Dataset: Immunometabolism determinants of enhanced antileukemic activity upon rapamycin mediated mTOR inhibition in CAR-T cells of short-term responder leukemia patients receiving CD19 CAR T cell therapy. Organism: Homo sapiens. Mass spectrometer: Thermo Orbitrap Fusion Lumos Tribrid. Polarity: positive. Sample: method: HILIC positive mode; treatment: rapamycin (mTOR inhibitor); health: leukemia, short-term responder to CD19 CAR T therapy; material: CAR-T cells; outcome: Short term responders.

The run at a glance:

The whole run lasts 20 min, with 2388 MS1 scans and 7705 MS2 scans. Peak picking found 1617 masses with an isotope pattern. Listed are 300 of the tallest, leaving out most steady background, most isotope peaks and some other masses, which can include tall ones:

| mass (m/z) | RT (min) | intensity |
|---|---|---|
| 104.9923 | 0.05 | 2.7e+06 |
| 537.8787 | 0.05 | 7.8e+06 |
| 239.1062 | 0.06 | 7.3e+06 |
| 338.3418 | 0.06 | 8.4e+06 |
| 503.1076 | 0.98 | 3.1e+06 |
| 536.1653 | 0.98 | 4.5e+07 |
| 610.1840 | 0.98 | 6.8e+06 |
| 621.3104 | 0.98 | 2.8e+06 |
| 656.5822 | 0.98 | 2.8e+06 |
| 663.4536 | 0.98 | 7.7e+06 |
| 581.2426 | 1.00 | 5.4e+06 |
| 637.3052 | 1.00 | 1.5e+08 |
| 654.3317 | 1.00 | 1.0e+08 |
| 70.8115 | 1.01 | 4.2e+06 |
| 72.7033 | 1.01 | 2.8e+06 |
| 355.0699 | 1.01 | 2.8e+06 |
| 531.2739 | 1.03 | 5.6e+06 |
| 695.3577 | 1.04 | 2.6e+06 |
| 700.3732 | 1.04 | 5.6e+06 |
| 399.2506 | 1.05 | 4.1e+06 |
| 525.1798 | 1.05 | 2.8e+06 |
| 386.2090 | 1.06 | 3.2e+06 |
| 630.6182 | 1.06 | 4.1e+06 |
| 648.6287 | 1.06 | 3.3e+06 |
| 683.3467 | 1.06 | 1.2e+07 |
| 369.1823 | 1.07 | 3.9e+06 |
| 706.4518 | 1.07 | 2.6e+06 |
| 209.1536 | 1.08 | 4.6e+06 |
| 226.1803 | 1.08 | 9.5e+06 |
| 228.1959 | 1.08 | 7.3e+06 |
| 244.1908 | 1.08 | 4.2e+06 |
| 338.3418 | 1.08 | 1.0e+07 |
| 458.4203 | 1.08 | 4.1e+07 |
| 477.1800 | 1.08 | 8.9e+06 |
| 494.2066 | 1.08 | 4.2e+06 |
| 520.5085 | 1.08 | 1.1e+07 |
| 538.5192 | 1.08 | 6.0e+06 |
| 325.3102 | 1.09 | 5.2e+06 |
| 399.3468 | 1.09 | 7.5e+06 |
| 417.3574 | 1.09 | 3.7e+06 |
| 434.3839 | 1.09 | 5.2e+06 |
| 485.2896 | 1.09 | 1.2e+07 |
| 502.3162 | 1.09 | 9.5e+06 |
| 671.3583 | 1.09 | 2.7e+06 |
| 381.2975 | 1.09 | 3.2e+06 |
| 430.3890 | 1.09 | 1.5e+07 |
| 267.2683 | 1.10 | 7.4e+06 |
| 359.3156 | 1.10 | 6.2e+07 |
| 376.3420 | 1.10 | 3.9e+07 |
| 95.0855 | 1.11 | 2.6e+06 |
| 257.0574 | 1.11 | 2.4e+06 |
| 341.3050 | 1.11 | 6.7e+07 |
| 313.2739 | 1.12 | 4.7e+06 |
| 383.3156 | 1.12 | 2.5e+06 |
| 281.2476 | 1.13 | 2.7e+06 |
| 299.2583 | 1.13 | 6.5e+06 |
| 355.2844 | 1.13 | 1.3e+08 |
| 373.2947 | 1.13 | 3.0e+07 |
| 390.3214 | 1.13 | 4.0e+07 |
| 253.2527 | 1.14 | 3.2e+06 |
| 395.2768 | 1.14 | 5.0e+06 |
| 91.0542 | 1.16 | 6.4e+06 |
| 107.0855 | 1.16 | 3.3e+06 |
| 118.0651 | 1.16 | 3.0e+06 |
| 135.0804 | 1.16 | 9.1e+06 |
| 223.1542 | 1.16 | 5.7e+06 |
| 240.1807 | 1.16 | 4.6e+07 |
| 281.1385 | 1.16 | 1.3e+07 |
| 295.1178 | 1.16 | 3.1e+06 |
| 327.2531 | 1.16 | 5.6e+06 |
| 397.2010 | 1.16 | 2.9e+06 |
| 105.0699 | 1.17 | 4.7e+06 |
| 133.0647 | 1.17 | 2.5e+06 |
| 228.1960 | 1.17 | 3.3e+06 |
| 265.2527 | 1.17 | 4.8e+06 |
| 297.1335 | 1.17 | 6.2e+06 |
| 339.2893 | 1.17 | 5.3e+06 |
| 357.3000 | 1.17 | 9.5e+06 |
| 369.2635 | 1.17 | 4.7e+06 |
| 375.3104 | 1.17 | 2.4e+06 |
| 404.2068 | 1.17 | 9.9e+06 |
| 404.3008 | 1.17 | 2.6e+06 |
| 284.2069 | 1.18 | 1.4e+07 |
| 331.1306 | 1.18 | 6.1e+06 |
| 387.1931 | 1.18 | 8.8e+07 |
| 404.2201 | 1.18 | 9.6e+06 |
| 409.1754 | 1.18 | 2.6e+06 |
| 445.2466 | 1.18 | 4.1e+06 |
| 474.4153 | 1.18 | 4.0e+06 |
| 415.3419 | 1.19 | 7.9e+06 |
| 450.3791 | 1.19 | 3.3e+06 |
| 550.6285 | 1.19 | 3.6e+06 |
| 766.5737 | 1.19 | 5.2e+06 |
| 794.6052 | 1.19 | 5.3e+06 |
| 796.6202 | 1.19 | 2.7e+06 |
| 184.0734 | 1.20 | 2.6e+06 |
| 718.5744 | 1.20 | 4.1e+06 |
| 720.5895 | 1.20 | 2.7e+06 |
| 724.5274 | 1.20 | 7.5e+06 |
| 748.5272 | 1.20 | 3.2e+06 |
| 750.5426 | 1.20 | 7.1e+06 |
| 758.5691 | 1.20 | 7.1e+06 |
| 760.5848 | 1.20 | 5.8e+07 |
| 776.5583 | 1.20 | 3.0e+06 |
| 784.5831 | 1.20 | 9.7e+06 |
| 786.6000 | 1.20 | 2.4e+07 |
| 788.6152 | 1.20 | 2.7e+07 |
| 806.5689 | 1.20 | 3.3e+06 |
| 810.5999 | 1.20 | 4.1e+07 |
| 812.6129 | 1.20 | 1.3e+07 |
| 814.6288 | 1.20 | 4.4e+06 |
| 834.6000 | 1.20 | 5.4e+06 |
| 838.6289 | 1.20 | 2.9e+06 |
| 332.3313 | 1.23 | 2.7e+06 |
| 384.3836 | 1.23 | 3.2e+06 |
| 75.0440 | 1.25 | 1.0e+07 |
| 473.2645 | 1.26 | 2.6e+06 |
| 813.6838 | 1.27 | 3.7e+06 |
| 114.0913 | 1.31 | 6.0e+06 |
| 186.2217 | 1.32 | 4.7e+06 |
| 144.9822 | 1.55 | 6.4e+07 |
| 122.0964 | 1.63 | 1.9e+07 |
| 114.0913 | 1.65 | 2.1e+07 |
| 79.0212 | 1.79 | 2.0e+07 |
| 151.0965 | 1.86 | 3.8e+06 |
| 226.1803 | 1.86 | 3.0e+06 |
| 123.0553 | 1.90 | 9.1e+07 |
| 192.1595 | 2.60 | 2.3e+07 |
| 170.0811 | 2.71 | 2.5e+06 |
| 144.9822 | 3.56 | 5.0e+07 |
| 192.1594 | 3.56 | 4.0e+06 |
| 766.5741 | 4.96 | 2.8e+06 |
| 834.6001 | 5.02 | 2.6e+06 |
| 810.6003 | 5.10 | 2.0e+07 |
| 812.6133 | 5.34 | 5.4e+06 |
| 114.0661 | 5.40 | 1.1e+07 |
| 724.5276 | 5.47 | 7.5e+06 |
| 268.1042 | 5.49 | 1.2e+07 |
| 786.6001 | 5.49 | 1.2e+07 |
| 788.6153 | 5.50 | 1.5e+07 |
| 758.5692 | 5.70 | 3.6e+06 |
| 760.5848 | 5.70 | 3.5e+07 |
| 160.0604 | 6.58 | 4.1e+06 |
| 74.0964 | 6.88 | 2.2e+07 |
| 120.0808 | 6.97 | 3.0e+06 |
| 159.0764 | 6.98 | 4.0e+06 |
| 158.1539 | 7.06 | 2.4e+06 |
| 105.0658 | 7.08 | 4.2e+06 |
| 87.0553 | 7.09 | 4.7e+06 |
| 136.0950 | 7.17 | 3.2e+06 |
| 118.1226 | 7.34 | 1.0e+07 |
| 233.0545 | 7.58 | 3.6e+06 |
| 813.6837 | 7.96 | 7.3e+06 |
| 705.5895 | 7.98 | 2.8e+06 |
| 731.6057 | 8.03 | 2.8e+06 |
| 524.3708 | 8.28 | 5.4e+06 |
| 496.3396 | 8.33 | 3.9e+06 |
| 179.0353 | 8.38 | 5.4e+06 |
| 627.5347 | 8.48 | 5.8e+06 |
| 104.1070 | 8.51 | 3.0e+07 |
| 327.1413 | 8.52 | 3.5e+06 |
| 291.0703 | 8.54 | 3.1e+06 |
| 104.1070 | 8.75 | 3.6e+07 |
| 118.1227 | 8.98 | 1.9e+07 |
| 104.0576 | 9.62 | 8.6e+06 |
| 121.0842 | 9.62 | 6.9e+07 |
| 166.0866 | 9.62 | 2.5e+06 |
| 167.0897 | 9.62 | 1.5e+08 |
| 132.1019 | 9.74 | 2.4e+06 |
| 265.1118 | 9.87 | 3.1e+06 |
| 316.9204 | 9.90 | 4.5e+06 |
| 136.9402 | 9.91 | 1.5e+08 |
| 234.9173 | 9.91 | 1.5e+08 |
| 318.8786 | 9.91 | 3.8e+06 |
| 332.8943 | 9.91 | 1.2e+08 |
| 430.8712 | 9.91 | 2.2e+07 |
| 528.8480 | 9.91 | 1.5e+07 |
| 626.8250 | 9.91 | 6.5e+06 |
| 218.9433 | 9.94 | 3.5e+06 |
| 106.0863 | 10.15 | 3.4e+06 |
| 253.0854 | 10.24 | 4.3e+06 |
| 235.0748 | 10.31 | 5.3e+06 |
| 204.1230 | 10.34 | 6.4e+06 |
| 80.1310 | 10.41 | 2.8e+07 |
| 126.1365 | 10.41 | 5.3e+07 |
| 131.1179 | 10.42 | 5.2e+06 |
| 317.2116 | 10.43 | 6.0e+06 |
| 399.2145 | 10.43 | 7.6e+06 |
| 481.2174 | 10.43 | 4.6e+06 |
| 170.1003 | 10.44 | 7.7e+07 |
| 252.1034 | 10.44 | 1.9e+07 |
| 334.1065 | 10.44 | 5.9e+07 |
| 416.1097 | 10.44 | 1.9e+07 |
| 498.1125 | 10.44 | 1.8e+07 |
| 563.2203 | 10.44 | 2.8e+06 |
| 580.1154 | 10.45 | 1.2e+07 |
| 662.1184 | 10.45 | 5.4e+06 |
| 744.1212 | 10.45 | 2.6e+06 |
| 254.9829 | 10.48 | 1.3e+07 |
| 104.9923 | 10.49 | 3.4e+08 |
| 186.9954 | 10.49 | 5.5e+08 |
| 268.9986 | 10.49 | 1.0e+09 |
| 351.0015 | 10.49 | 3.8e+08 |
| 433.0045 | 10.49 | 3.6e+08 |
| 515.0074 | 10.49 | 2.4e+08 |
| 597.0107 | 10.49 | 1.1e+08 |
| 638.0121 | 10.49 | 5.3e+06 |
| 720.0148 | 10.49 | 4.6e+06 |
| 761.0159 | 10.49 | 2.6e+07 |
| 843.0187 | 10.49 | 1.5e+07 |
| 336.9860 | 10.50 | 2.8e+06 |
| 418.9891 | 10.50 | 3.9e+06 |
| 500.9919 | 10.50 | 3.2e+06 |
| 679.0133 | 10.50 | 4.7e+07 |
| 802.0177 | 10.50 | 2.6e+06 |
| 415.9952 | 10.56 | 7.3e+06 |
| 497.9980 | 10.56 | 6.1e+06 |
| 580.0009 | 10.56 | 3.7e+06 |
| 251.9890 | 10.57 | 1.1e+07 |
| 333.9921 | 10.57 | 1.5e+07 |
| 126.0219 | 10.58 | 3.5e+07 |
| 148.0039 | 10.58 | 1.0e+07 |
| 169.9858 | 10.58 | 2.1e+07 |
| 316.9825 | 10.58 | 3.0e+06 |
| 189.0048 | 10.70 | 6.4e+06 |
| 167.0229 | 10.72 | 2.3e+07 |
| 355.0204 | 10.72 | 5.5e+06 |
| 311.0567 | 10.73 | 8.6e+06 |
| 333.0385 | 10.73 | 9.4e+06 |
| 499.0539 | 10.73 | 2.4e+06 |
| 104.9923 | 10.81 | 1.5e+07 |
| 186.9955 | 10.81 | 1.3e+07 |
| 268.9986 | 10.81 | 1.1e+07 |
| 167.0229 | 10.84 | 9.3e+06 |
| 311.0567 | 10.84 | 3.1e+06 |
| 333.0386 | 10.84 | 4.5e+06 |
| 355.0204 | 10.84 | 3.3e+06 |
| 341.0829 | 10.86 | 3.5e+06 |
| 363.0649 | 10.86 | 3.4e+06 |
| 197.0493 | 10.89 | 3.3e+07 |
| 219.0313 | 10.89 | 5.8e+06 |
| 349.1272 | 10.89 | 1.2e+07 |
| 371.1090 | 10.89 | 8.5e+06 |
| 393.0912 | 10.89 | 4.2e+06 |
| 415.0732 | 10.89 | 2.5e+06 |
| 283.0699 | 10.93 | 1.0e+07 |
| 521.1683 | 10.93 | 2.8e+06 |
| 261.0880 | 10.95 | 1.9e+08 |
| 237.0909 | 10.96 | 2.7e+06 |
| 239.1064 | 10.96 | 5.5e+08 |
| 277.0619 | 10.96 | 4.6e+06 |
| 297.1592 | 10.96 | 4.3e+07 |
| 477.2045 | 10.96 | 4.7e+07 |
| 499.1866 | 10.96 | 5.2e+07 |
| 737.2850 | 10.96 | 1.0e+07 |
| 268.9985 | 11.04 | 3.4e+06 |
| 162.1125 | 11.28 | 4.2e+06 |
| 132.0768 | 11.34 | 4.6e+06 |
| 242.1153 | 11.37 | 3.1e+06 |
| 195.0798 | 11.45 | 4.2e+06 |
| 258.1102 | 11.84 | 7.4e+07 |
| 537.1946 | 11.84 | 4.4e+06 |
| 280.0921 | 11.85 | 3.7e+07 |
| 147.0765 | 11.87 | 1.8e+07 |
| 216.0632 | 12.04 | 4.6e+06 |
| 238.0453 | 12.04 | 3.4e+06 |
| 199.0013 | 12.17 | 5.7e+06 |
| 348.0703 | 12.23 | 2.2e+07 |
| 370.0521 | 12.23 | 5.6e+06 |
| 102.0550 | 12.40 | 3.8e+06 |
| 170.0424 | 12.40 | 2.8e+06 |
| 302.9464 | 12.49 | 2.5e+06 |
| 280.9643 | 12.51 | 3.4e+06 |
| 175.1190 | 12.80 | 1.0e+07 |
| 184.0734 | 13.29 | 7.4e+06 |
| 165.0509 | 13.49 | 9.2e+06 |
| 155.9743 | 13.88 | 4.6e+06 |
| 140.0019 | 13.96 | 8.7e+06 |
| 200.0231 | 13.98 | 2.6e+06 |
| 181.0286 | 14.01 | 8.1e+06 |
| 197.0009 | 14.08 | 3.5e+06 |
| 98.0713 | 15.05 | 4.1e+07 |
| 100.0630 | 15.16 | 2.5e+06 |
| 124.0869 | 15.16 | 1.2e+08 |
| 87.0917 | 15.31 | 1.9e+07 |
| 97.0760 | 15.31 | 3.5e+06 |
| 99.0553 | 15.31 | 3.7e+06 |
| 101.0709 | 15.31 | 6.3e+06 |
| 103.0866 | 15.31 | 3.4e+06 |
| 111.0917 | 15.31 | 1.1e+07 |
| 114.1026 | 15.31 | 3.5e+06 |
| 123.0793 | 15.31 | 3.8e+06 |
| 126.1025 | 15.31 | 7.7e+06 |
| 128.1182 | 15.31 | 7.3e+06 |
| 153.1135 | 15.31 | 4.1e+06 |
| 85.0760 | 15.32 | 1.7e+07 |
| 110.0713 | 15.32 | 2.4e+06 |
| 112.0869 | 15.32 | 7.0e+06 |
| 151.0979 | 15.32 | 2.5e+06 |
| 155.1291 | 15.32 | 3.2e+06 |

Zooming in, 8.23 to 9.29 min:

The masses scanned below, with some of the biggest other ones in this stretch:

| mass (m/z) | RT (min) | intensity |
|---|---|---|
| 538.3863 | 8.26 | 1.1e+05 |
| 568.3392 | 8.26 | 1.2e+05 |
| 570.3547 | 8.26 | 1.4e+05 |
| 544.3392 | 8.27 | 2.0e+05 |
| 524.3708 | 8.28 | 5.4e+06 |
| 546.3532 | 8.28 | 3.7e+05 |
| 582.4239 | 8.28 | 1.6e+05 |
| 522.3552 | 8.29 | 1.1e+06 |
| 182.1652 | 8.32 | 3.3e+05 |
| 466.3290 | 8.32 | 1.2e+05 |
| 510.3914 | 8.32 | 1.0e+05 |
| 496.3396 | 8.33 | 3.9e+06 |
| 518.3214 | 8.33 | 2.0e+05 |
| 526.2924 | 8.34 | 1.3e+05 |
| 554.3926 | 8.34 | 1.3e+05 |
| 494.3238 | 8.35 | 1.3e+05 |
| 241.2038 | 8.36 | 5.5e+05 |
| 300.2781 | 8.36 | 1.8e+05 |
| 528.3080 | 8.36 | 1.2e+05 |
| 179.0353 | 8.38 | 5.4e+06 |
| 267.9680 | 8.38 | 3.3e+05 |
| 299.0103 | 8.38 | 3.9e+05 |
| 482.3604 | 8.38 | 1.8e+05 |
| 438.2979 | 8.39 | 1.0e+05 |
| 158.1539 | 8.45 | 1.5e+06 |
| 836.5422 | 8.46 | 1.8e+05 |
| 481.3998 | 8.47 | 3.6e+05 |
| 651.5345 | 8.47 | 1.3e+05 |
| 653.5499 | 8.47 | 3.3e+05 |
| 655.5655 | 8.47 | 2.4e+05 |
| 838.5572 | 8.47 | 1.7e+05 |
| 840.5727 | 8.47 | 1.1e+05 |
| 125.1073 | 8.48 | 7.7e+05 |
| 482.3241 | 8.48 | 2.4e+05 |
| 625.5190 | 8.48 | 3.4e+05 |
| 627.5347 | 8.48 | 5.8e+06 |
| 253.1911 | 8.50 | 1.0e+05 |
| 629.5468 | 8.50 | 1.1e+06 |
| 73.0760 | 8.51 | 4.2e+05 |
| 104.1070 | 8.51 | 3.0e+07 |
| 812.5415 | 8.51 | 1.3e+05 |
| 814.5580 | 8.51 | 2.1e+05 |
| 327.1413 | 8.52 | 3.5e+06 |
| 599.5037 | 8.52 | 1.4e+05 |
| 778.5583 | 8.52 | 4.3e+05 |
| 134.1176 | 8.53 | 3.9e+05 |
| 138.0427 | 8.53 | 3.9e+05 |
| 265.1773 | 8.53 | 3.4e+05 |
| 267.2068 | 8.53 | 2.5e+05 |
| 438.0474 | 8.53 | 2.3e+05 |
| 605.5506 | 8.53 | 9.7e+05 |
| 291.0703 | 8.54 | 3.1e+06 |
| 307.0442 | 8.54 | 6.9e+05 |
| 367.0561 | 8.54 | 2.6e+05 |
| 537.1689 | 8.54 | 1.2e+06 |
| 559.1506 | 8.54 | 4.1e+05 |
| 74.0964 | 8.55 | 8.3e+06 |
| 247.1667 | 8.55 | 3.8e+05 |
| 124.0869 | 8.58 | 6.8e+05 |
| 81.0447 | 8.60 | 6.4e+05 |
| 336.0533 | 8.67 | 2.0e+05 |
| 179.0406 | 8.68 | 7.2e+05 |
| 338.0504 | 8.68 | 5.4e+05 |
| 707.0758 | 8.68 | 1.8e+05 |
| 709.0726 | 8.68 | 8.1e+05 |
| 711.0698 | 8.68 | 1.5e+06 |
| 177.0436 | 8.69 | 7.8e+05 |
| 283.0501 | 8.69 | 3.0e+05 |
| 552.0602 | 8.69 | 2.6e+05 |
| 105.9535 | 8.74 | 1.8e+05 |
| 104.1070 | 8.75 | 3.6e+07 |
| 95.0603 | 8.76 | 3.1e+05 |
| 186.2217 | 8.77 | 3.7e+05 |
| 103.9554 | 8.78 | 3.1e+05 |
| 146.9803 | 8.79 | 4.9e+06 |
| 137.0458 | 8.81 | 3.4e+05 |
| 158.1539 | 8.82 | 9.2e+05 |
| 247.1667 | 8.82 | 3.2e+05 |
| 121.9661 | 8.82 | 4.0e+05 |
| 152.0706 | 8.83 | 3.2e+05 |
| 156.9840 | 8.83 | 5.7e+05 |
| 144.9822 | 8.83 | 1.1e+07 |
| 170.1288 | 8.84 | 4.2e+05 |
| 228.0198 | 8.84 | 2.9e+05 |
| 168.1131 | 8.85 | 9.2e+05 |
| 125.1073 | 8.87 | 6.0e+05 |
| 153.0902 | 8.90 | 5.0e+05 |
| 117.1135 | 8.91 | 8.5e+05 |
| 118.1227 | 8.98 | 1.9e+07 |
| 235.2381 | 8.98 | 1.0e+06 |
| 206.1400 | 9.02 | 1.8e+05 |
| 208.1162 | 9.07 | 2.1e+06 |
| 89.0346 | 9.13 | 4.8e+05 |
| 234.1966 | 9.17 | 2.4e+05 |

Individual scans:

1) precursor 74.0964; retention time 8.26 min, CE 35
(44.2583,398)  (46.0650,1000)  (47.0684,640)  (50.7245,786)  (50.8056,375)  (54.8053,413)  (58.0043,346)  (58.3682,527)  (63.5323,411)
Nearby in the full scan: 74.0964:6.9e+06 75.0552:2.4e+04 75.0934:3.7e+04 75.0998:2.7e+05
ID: The ion is C4H12N+. May be an in-source fragment. Some main peaks are unassigned, so the spectrum may be mixed.

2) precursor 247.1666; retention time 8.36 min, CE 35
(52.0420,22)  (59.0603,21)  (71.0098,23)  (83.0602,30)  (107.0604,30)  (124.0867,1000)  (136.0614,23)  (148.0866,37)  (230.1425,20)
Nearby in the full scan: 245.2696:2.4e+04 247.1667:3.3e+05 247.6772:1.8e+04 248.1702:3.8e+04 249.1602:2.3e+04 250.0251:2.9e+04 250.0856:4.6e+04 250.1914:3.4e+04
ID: Tentative composition C12H19N6+.
Peaks: 124.0867 C6H10N3+ (loss of C6H9N3)

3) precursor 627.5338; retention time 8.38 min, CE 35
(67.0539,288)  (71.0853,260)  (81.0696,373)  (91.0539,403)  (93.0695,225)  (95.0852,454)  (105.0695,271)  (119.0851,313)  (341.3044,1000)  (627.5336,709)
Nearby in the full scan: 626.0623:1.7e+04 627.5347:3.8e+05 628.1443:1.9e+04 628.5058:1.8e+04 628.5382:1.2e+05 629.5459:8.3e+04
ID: Ion C41H71O4+, likely [M+H-H2O]+ of C41H72O5; structure open.
Peaks: 627.5336 C41H71O4+ (precursor); 341.3044 C21H41O3+; 119.0851 C9H11+; 105.0695 C8H9+; 95.0852 C7H11+; 93.0695 C7H9+; 91.0539 C7H7+; 81.0696 C6H9+; 71.0853 C5H11+; 67.0539 C5H7+

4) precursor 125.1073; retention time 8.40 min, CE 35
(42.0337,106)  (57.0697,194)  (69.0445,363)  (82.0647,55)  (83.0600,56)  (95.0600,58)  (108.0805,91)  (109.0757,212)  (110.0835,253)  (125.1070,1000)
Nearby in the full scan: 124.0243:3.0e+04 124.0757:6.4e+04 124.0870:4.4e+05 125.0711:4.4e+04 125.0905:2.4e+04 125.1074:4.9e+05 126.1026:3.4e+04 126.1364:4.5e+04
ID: The ion is C7H13N2+. Likely class: Azoles.
Peaks: 125.1070 C7H13N2+ (precursor); 109.0757 C6H9N2+ (loss of CH4); 108.0805 C7H10N+ (loss of NH3); 95.0600 C5H7N2+ (loss of C2H6); 83.0600 C4H7N2+ (loss of C3H6); 82.0647 C5H8N+ (loss of C2H5N); 69.0445 C3H5N2+ (loss of C4H8); 57.0697 C4H9+ (loss of C3H4N2); 42.0337 C2H4N+ (loss of C5H9N)

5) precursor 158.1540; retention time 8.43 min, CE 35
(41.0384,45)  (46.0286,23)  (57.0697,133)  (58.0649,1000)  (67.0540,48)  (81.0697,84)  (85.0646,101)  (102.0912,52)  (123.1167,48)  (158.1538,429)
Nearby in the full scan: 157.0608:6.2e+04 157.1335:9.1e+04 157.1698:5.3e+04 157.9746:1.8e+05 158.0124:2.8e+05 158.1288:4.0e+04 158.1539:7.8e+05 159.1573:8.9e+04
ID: Tentatively 2,2,6,6-Tetramethyl-4-piperidinol, CC1(C)CC(O)CC(C)(C)N1 or a related isomer (C9H19NO, [M+H]+).
Peaks: 158.1538 C9H20NO+ (precursor); 123.1167 C9H15+ (loss of H2O + NH3); 102.0912 C5H12NO+ (loss of C4H8); 85.0646 C5H9O+ (loss of C4H11N); 81.0697 C6H9+; 67.0540 C5H7+; 58.0649 C3H8N+ (loss of C6H12O); 57.0697 C4H9+ (loss of C5H11NO); 41.0384 C3H5+ (loss of C6H15NO)
Structure candidates for C9H19NO [M+H]+, most likely first: 2,2,6,6-Tetramethyl-4-piperidinol, CC1(C)CC(O)CC(C)(C)N1: 0.44; something else: 0.56

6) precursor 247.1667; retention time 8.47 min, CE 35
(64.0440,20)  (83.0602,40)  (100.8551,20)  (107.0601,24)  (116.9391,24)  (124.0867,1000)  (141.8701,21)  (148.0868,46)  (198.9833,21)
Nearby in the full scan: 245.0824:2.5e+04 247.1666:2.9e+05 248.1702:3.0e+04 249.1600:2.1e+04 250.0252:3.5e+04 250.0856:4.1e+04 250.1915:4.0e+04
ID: Tentative composition C12H19N6+.
Peaks: 148.0868 C8H10N3+ (loss of C4H9N3); 124.0867 C6H10N3+ (loss of C6H9N3); 83.0602 C4H7N2+ (loss of C8H12N4)

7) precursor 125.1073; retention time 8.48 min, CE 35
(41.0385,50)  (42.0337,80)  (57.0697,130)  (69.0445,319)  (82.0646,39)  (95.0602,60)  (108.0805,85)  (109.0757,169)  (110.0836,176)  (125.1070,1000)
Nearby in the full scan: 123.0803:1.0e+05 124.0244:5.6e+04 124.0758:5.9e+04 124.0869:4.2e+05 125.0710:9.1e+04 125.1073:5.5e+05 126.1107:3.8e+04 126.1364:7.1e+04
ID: The ion is C7H13N2+.
Peaks: 125.1070 C7H13N2+ (precursor); 109.0757 C6H9N2+ (loss of CH4); 108.0805 C7H10N+ (loss of NH3); 95.0602 C5H7N2+ (loss of C2H6); 82.0646 C5H8N+ (loss of C2H5N); 69.0445 C3H5N2+ (loss of C4H8); 57.0697 C4H9+ (loss of C3H4N2); 42.0337 C2H4N+ (loss of C5H9N); 41.0385 C3H5+ (loss of C4H8N2)

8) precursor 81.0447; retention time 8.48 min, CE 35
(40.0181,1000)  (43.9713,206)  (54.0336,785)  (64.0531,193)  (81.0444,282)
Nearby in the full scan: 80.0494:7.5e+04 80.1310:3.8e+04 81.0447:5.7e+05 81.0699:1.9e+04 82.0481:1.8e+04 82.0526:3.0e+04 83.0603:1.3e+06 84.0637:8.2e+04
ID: The ion is C4H5N2+.
Peaks: 81.0444 C4H5N2+ (precursor); 54.0336 C3H4N+ (loss of HCN); 40.0181 C2H2N+ (loss of C2H3N)

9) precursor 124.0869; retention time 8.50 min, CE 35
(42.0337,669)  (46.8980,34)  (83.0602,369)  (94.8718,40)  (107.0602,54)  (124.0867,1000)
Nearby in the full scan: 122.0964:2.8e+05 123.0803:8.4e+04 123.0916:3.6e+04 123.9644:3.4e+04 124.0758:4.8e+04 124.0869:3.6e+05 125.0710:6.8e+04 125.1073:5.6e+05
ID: The ion is C6H10N3+.
Peaks: 124.0867 C6H10N3+ (precursor); 107.0602 C6H7N2+ (loss of NH3); 83.0602 C4H7N2+ (loss of C2H3N); 42.0337 C2H4N+ (loss of C4H6N2)

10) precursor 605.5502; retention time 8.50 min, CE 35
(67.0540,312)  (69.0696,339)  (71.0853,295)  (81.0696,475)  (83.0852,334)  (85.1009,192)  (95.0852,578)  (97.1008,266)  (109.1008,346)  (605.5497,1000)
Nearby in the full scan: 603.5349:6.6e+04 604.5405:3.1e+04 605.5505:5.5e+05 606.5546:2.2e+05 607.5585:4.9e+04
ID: The ion is C39H73O4+.
Peaks: 605.5497 C39H73O4+ (precursor); 109.1008 C8H13+; 97.1008 C7H13+; 95.0852 C7H11+; 85.1009 C6H13+; 83.0852 C6H11+; 81.0696 C6H9+; 71.0853 C5H11+; 69.0696 C5H9+; 67.0540 C5H7+

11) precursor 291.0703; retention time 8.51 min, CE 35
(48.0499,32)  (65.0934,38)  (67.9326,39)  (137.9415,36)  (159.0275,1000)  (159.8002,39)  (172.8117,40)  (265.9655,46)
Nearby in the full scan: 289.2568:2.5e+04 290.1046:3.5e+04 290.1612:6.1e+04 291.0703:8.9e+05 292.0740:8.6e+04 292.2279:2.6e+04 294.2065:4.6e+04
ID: Tentatively Inosine, O=c1nc[nH]c2c1ncn2C1OC(CO)C(O)C1O (C10H12N4O5, [M+Na]+).
Peaks: 159.0275 C5H4N4NaO+ (loss of C5H8O4)
Structure candidates for C10H12N4O5 [M+Na]+, most likely first: Inosine, O=c1nc[nH]c2c1ncn2C1OC(CO)C(O)C1O: 0.54; something else: 0.46

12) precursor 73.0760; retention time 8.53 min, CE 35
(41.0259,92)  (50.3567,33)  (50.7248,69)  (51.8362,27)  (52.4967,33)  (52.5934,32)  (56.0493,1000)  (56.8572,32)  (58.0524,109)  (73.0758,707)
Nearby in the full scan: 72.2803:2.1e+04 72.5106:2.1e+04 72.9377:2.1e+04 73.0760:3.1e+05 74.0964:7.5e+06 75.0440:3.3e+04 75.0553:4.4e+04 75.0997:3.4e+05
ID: Ion C3H9N2+, likely [M+H]+ of C3H8N2; structure open.
Peaks: 73.0758 C3H9N2+ (precursor); 56.0493 C3H6N+ (loss of NH3)

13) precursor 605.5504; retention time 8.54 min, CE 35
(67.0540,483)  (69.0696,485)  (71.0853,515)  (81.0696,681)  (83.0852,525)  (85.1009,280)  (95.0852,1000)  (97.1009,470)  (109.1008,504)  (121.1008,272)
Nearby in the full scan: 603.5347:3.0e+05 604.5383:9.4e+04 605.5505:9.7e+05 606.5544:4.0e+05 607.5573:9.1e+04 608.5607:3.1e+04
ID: The ion is C39H73O4+.
Peaks: 121.1008 C9H13+; 109.1008 C8H13+; 97.1009 C7H13+; 95.0852 C7H11+; 85.1009 C6H13+; 83.0852 C6H11+; 81.0696 C6H9+; 71.0853 C5H11+; 69.0696 C5H9+; 67.0540 C5H7+

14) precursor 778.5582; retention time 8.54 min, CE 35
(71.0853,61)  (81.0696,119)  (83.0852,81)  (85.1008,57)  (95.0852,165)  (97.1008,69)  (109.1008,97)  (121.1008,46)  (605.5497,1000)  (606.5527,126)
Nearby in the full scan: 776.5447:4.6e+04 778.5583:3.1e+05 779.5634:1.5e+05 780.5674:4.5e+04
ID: Tentative composition C41H81NO10P+.
Peaks: 605.5497 C39H73O4+ (loss of C2H8NO6P); 121.1008 C9H13+; 109.1008 C8H13+; 97.1008 C7H13+; 95.0852 C7H11+; 85.1008 C6H13+; 83.0852 C6H11+; 81.0696 C6H9+; 71.0853 C5H11+

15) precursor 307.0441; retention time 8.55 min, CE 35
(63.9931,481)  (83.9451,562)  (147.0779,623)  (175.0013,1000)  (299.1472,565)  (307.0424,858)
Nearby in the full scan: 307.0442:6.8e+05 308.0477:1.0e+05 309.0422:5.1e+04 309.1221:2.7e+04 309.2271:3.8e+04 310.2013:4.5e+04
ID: Appears at about the same time as scan 11, and the two masses fit one molecule, C10H12N4O5, as [M+Na]+ there and [M+K]+ here. Tentatively Inosine, O=c1nc[nH]c2c1ncn2C1OC(CO)C(O)C1O (C10H12N4O5, [M+K]+). Another ion of the same compound would help confirm this.
Peaks: 307.0424 C10H12KN4O5+ (precursor); 175.0013 C5H4KN4O+ (loss of C5H8O4); 147.0779 C8H9N3+•

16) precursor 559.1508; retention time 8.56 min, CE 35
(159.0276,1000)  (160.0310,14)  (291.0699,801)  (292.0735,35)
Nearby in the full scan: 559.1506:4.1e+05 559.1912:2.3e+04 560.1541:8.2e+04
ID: Comes out with scan 11, and together they fit one molecule, C10H12N4O5, as [M+Na]+ there and [2M+Na]+ here. The ion is then C20H24N8NaO10+.

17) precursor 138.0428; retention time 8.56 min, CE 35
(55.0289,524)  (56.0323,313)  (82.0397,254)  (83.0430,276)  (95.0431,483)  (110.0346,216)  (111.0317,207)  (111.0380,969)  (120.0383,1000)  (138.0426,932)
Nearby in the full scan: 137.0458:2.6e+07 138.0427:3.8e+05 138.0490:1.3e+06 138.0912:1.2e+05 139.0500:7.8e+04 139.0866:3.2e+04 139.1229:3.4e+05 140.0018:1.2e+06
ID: Low-mass fragments fit 82.0397 C3H4N3+, 55.0289 C2H3N2+. The spectrum may be mixed.

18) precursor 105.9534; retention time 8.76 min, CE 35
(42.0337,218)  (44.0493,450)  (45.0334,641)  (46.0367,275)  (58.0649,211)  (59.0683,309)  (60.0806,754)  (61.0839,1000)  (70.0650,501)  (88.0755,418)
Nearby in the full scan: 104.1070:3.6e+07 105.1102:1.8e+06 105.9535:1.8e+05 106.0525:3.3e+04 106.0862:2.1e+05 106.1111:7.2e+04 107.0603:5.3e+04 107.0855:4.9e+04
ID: Unassigned. The spectrum may be mixed.

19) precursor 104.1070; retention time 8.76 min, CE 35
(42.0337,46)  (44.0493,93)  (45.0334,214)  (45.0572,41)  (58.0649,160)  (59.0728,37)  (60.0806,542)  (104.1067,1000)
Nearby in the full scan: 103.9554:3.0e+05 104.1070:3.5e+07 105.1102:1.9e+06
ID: Putatively Choline (C5H14NO, [M]+): C[N+](C)(C)CCO Regioisomers cannot be ruled out by MS2.
Peaks: 104.1067 C5H14NO+ (precursor); 60.0806 C3H10N+ protonated trimethylamine; 58.0649 C3H8N+ dimethyliminium; 45.0334 C2H5O+ (loss of C3H9N); 44.0493 C2H6N+ (loss of C3H8O); 42.0337 C2H4N+

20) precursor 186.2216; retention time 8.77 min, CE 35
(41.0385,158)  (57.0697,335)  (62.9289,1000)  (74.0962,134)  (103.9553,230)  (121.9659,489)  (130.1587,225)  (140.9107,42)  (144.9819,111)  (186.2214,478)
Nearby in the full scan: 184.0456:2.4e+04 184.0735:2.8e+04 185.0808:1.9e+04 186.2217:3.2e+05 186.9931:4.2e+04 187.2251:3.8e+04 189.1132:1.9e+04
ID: The ion is C12H28N+. A better scan would help confirm this. Some main peaks are unassigned, so the spectrum may be mixed.

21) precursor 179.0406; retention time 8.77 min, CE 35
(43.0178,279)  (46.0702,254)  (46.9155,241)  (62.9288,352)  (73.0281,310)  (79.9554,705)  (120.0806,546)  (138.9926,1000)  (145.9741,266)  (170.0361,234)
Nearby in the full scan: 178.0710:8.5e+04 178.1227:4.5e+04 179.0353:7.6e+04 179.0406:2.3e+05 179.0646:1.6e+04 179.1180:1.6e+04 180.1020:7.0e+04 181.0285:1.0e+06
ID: Low-mass fragments fit 73.0281 C3H5O2+.

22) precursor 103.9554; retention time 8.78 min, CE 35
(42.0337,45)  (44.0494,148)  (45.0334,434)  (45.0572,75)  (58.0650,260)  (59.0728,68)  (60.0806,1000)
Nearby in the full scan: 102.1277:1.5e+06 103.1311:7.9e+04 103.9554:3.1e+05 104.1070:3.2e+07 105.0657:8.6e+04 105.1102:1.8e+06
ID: Unknown. The spectrum may be mixed.

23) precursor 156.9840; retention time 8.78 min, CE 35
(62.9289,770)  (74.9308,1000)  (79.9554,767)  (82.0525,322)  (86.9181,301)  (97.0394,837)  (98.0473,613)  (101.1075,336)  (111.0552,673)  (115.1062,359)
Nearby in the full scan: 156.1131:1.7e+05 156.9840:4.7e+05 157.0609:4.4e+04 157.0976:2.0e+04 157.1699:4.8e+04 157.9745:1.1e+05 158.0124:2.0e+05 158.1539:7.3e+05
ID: Unknown.

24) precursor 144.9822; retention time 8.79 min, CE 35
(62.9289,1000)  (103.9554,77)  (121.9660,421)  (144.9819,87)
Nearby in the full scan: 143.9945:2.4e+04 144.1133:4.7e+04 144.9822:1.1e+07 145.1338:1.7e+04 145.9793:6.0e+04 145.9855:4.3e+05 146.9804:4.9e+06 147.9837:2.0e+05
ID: Reads as inorganic or metal-containing ion.

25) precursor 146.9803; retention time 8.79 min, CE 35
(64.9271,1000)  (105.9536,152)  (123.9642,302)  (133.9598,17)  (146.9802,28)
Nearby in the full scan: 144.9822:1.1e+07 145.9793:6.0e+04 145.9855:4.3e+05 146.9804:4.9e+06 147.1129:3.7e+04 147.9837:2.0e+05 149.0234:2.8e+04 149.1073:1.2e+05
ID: Reads as inorganic or metal-containing ion.

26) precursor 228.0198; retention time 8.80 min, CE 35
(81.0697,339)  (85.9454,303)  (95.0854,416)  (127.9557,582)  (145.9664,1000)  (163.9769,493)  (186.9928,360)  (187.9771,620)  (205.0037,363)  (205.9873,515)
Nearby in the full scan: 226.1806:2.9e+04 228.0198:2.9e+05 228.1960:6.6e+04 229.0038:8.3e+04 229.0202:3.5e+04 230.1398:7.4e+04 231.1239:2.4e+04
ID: Reads as inorganic or metal-containing ion. A better scan would help confirm this.

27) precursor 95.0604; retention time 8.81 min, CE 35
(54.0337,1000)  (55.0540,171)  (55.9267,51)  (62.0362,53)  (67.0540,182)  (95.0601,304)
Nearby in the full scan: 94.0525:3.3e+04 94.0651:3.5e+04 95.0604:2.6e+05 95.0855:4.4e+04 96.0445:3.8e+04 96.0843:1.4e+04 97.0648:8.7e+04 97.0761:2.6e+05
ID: The ion is C5H7N2+.
Peaks: 95.0601 C5H7N2+ (precursor); 55.0540 C4H7+ (loss of CN2); 54.0337 C3H4N+ (loss of C2H3N)

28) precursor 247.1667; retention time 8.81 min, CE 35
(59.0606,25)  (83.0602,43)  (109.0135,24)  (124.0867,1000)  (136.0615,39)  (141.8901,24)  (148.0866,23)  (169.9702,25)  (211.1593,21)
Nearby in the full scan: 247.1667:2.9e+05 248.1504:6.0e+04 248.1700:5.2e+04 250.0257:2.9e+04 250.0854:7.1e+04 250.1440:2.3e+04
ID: The ion is C12H19N6+.
Peaks: 124.0867 C6H10N3+ (loss of C6H9N3); 83.0602 C4H7N2+ (loss of C8H12N4)

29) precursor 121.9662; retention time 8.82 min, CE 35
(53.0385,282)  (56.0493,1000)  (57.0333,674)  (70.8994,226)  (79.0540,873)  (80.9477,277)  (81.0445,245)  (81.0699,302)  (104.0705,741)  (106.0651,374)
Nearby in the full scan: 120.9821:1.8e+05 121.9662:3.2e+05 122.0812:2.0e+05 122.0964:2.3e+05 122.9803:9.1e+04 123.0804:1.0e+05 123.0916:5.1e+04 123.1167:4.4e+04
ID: No annotation. The spectrum may be mixed.

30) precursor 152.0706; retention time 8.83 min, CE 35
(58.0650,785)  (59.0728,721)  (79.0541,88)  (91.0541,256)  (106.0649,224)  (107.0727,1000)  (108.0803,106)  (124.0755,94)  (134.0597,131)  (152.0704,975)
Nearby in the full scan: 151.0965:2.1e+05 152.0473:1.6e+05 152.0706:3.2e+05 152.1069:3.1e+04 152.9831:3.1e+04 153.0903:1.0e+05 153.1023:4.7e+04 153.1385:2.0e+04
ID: Ion C8H10NO2+, likely [M+H]+ of C8H9NO2; structure open. Likely class: Pyridines and derivatives.
Peaks: 152.0704 C8H10NO2+ (precursor); 134.0597 C8H8NO+ (loss of H2O); 124.0755 C7H10NO+ (loss of CO); 108.0803 C7H10N+ (loss of CO2); 107.0727 C7H9N+•; 106.0649 C7H8N+ (loss of CH2O2); 91.0541 C7H7+ (loss of CH3NO2); 79.0541 C6H7+ (loss of C2H3NO2)

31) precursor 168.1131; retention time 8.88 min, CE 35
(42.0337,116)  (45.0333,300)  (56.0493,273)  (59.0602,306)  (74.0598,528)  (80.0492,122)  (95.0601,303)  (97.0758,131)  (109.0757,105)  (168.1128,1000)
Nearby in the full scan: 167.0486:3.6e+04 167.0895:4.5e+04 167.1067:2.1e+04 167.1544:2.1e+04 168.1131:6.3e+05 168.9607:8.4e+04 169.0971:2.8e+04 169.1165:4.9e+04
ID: The ion is C8H14N3O+.
Peaks: 168.1128 C8H14N3O+ (precursor); 109.0757 C6H9N2+ (loss of C2H5NO); 97.0758 C5H9N2+ (loss of C3H5NO); 95.0601 C5H7N2+ (loss of C3H7NO); 80.0492 C5H6N+ (loss of C3H8N2O); 74.0598 C3H8NO+ (loss of C5H6N2); 59.0602 C2H7N2+ (loss of C6H7NO); 56.0493 C3H6N+ (loss of C5H8N2O); 45.0333 C2H5O+ (loss of C6H9N3); 42.0337 C2H4N+ (loss of C6H10N2O)

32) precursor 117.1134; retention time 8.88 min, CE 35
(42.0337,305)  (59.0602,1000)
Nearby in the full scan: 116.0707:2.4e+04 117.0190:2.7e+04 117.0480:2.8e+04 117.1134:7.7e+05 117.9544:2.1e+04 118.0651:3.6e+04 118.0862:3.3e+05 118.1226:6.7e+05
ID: The ion is C4H13N4+. Likely class: Organonitrogen compounds.
Peaks: 59.0602 C2H7N2+ (loss of C2H6N2); 42.0337 C2H4N+ (loss of C2H9N3)

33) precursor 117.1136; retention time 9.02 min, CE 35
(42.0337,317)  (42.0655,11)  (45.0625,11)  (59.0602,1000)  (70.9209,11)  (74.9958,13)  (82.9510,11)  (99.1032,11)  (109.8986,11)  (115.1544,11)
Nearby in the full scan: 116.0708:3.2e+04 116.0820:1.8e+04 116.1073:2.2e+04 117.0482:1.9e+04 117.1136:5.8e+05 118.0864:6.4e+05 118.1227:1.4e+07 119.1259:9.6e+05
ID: The ion is C4H13N4+. Likely class: Organonitrogen compounds.
Peaks: 59.0602 C2H7N2+ (loss of C2H6N2); 42.0337 C2H4N+ (loss of C2H9N3)

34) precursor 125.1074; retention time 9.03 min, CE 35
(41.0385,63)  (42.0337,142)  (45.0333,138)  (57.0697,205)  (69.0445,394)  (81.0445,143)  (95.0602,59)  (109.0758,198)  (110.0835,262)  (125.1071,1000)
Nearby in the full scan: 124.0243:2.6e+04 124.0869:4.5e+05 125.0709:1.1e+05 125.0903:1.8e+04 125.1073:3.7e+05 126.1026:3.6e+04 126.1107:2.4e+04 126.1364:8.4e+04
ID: The ion is C7H13N2+. Likely class: Azoles.
Peaks: 125.1071 C7H13N2+ (precursor); 109.0758 C6H9N2+ (loss of CH4); 95.0602 C5H7N2+ (loss of C2H6); 81.0445 C4H5N2+ (loss of C3H8); 69.0445 C3H5N2+ (loss of C4H8); 57.0697 C4H9+ (loss of C3H4N2); 42.0337 C2H4N+ (loss of C5H9N); 41.0385 C3H5+ (loss of C4H8N2)

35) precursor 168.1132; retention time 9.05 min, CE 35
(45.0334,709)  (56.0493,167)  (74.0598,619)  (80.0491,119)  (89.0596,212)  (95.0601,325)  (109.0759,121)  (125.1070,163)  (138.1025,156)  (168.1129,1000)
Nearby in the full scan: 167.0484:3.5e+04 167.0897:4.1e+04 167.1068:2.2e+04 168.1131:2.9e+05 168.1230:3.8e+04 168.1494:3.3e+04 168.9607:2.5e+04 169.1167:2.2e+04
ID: The ion is C8H14N3O+.
Peaks: 168.1129 C8H14N3O+ (precursor); 138.1025 C7H12N3+ (loss of CH2O); 125.1070 C7H13N2+ (loss of HNCO); 109.0759 C6H9N2+ (loss of C2H5NO); 95.0601 C5H7N2+ (loss of C3H7NO); 80.0491 C5H6N+ (loss of C3H8N2O); 74.0598 C3H8NO+ (loss of C5H6N2); 56.0493 C3H6N+ (loss of C5H8N2O); 45.0334 C2H5O+ (loss of C6H9N3)

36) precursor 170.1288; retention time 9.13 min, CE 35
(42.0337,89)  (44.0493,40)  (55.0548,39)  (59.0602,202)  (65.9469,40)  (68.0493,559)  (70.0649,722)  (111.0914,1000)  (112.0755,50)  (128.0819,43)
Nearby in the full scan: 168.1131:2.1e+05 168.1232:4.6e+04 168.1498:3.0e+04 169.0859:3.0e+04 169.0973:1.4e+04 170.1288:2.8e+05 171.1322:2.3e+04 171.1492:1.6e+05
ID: The ion is C8H16N3O+.
Peaks: 128.0819 C5H10N3O+ (loss of C3H6); 112.0755 C6H10NO+ (loss of C2H6N2); 111.0914 C6H11N2+ (loss of C2H5NO); 70.0649 C4H8N+ (loss of C4H8N2O); 68.0493 C4H6N+ (loss of C4H10N2O); 59.0602 C2H7N2+ (loss of C6H9NO); 42.0337 C2H4N+ (loss of C6H12N2O)

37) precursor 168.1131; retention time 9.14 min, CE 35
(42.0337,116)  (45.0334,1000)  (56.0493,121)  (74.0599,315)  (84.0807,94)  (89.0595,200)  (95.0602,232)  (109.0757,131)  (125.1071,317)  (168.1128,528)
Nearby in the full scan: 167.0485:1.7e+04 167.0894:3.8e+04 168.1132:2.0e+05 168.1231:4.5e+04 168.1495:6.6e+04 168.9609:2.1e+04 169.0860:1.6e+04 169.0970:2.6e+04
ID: Tentative composition C8H14N3O+.
Peaks: 168.1128 C8H14N3O+ (precursor); 125.1071 C7H13N2+ (loss of HNCO); 109.0757 C6H9N2+ (loss of C2H5NO); 95.0602 C5H7N2+ (loss of C3H7NO); 84.0807 C5H10N+ (loss of C3H4N2O); 74.0599 C3H8NO+ (loss of C5H6N2); 56.0493 C3H6N+ (loss of C5H8N2O); 45.0334 C2H5O+ (loss of C6H9N3); 42.0337 C2H4N+ (loss of C6H10N2O)

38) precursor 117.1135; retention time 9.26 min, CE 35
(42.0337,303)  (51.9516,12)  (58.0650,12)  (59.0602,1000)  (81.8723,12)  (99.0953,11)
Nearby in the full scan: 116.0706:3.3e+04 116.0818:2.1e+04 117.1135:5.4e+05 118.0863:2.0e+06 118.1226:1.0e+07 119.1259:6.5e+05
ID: The ion is C4H13N4+.
Peaks: 59.0602 C2H7N2+ (loss of C2H6N2); 42.0337 C2H4N+ (loss of C2H9N3)

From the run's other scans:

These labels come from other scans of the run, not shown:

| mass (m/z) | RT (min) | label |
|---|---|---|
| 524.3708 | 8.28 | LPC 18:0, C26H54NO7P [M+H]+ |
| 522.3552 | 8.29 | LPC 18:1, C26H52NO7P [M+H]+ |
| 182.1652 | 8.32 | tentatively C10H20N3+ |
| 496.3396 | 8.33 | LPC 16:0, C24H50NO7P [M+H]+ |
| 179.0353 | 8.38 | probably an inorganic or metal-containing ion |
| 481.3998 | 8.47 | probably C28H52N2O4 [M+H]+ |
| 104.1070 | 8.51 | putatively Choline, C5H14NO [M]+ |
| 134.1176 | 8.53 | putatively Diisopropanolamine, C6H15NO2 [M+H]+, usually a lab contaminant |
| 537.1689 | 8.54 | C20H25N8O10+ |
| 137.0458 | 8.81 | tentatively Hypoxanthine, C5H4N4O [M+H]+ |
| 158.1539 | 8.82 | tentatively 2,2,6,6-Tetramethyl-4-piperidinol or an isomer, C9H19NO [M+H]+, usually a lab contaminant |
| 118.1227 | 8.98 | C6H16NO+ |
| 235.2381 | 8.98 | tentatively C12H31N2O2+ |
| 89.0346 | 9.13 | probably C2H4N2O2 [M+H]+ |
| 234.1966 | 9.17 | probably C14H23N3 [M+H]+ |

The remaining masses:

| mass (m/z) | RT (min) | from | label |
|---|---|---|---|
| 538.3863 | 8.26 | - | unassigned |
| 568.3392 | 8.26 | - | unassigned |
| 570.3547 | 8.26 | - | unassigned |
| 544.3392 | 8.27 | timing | probably [M+Na]+ of the molecule that gives 522.3552 (LPC 18:1) |
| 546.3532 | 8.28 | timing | probably [M+Na]+ of the molecule that gives 524.3708 (LPC 18:0) |
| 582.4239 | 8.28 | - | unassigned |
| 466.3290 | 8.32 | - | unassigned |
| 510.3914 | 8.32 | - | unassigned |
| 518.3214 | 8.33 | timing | probably [M+Na]+ of the molecule that gives 496.3396 (LPC 16:0) |
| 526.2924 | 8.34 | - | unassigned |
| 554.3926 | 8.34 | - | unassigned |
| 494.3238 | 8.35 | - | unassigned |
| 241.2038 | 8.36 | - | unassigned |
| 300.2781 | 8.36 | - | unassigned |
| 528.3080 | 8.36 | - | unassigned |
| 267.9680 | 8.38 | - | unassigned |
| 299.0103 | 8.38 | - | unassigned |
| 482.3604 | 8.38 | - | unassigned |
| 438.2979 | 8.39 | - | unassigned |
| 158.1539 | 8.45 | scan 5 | tentatively 2,2,6,6-Tetramethyl-4-piperidinol or an isomer, C9H19NO [M+H]+, usually a lab contaminant |
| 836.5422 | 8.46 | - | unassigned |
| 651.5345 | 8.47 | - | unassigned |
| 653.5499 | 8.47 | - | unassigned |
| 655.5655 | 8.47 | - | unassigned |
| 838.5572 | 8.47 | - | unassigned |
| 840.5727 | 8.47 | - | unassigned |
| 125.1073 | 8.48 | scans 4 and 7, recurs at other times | C7H13N2+ (perhaps background, or a peak's tail) |
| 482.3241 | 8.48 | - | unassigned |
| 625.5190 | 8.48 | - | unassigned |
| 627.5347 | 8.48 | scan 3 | probably C41H72O5 [M+H-H2O]+ |
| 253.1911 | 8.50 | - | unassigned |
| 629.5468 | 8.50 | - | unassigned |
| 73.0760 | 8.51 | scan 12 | probably C3H8N2 [M+H]+ |
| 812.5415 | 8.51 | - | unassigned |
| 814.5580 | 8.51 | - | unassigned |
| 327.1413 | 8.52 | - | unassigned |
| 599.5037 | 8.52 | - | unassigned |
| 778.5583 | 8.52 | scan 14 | tentatively C41H81NO10P+ |
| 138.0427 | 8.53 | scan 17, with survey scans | probably an isotope peak of 137.0458 |
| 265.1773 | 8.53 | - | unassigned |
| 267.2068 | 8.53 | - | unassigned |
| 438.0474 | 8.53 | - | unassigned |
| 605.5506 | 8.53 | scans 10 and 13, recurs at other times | C39H73O4+ (perhaps background, or a peak's tail) |
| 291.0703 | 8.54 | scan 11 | tentatively Inosine, C10H12N4O5 [M+Na]+ |
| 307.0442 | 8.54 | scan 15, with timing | probably [M+K]+ of the molecule that gives 291.0703 (tentatively Inosine) |
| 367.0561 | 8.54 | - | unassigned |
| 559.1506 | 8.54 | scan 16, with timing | probably [2M+Na]+ of the molecule that gives 291.0703 (tentatively Inosine) |
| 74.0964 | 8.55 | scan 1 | probably C4H12N+ (the spectrum may be mixed) |
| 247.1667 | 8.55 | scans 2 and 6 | tentatively C12H19N6+ |
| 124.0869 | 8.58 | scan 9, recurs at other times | C6H10N3+ (perhaps background, or a peak's tail) |
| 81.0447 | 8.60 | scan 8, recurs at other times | C4H5N2+ (perhaps background, or a peak's tail) |
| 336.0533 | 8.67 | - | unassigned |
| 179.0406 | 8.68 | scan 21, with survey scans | probably an isotope peak of 177.0436 |
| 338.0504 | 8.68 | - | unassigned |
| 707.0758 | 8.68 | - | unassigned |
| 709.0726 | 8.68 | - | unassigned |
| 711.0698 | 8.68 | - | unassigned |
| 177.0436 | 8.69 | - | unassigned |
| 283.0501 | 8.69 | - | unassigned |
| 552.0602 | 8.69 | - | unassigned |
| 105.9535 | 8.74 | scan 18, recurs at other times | unassigned (perhaps background, or a peak's tail) |
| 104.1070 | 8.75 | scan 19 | putatively Choline, C5H14NO [M]+ |
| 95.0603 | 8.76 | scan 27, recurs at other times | C5H7N2+ (perhaps background, or a peak's tail) |
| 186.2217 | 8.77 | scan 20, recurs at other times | probably C12H28N+ (the spectrum may be mixed) (perhaps background, or a peak's tail) |
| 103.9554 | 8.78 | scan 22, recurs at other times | unassigned (perhaps background, or a peak's tail) |
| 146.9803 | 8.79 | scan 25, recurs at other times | probably an inorganic or metal-containing ion (perhaps background, or a peak's tail) |
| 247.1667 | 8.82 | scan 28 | C12H19N6+ |
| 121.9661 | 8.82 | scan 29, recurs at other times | unassigned (perhaps background, or a peak's tail) |
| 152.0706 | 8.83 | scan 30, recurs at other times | probably C8H9NO2 [M+H]+ (perhaps background, or a peak's tail) |
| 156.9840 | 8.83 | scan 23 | unassigned |
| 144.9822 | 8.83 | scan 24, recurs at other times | probably an inorganic or metal-containing ion (perhaps background, or a peak's tail) |
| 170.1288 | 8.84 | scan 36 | C8H16N3O+ |
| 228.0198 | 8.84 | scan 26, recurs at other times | probably an inorganic or metal-containing ion (perhaps background, or a peak's tail) |
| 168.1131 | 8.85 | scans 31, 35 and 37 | C8H14N3O+ |
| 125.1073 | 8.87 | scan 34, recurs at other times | C7H13N2+ (perhaps background, or a peak's tail) |
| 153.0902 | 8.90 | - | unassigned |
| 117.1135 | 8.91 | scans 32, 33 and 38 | C4H13N4+ |
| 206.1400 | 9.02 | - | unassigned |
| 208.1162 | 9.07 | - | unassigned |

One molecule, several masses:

- At 8.28 min, 2 masses probably come from one molecule, LPC 18:0 (C26H54NO7P): 524.3708 [M+H]+ and 546.3532 [M+Na]+.
- At 8.29 min, 2 masses probably come from one molecule, LPC 18:1 (C26H52NO7P): 522.3552 [M+H]+ and 544.3392 [M+Na]+.
- At 8.33 min, 2 masses probably come from one molecule, LPC 16:0 (C24H50NO7P): 496.3396 [M+H]+ and 518.3214 [M+Na]+.
- At 8.54 min, 3 masses probably come from one molecule, tentatively Inosine (C10H12N4O5): 291.0703 [M+Na]+, 307.0442 [M+K]+ and 559.1506 [2M+Na]+.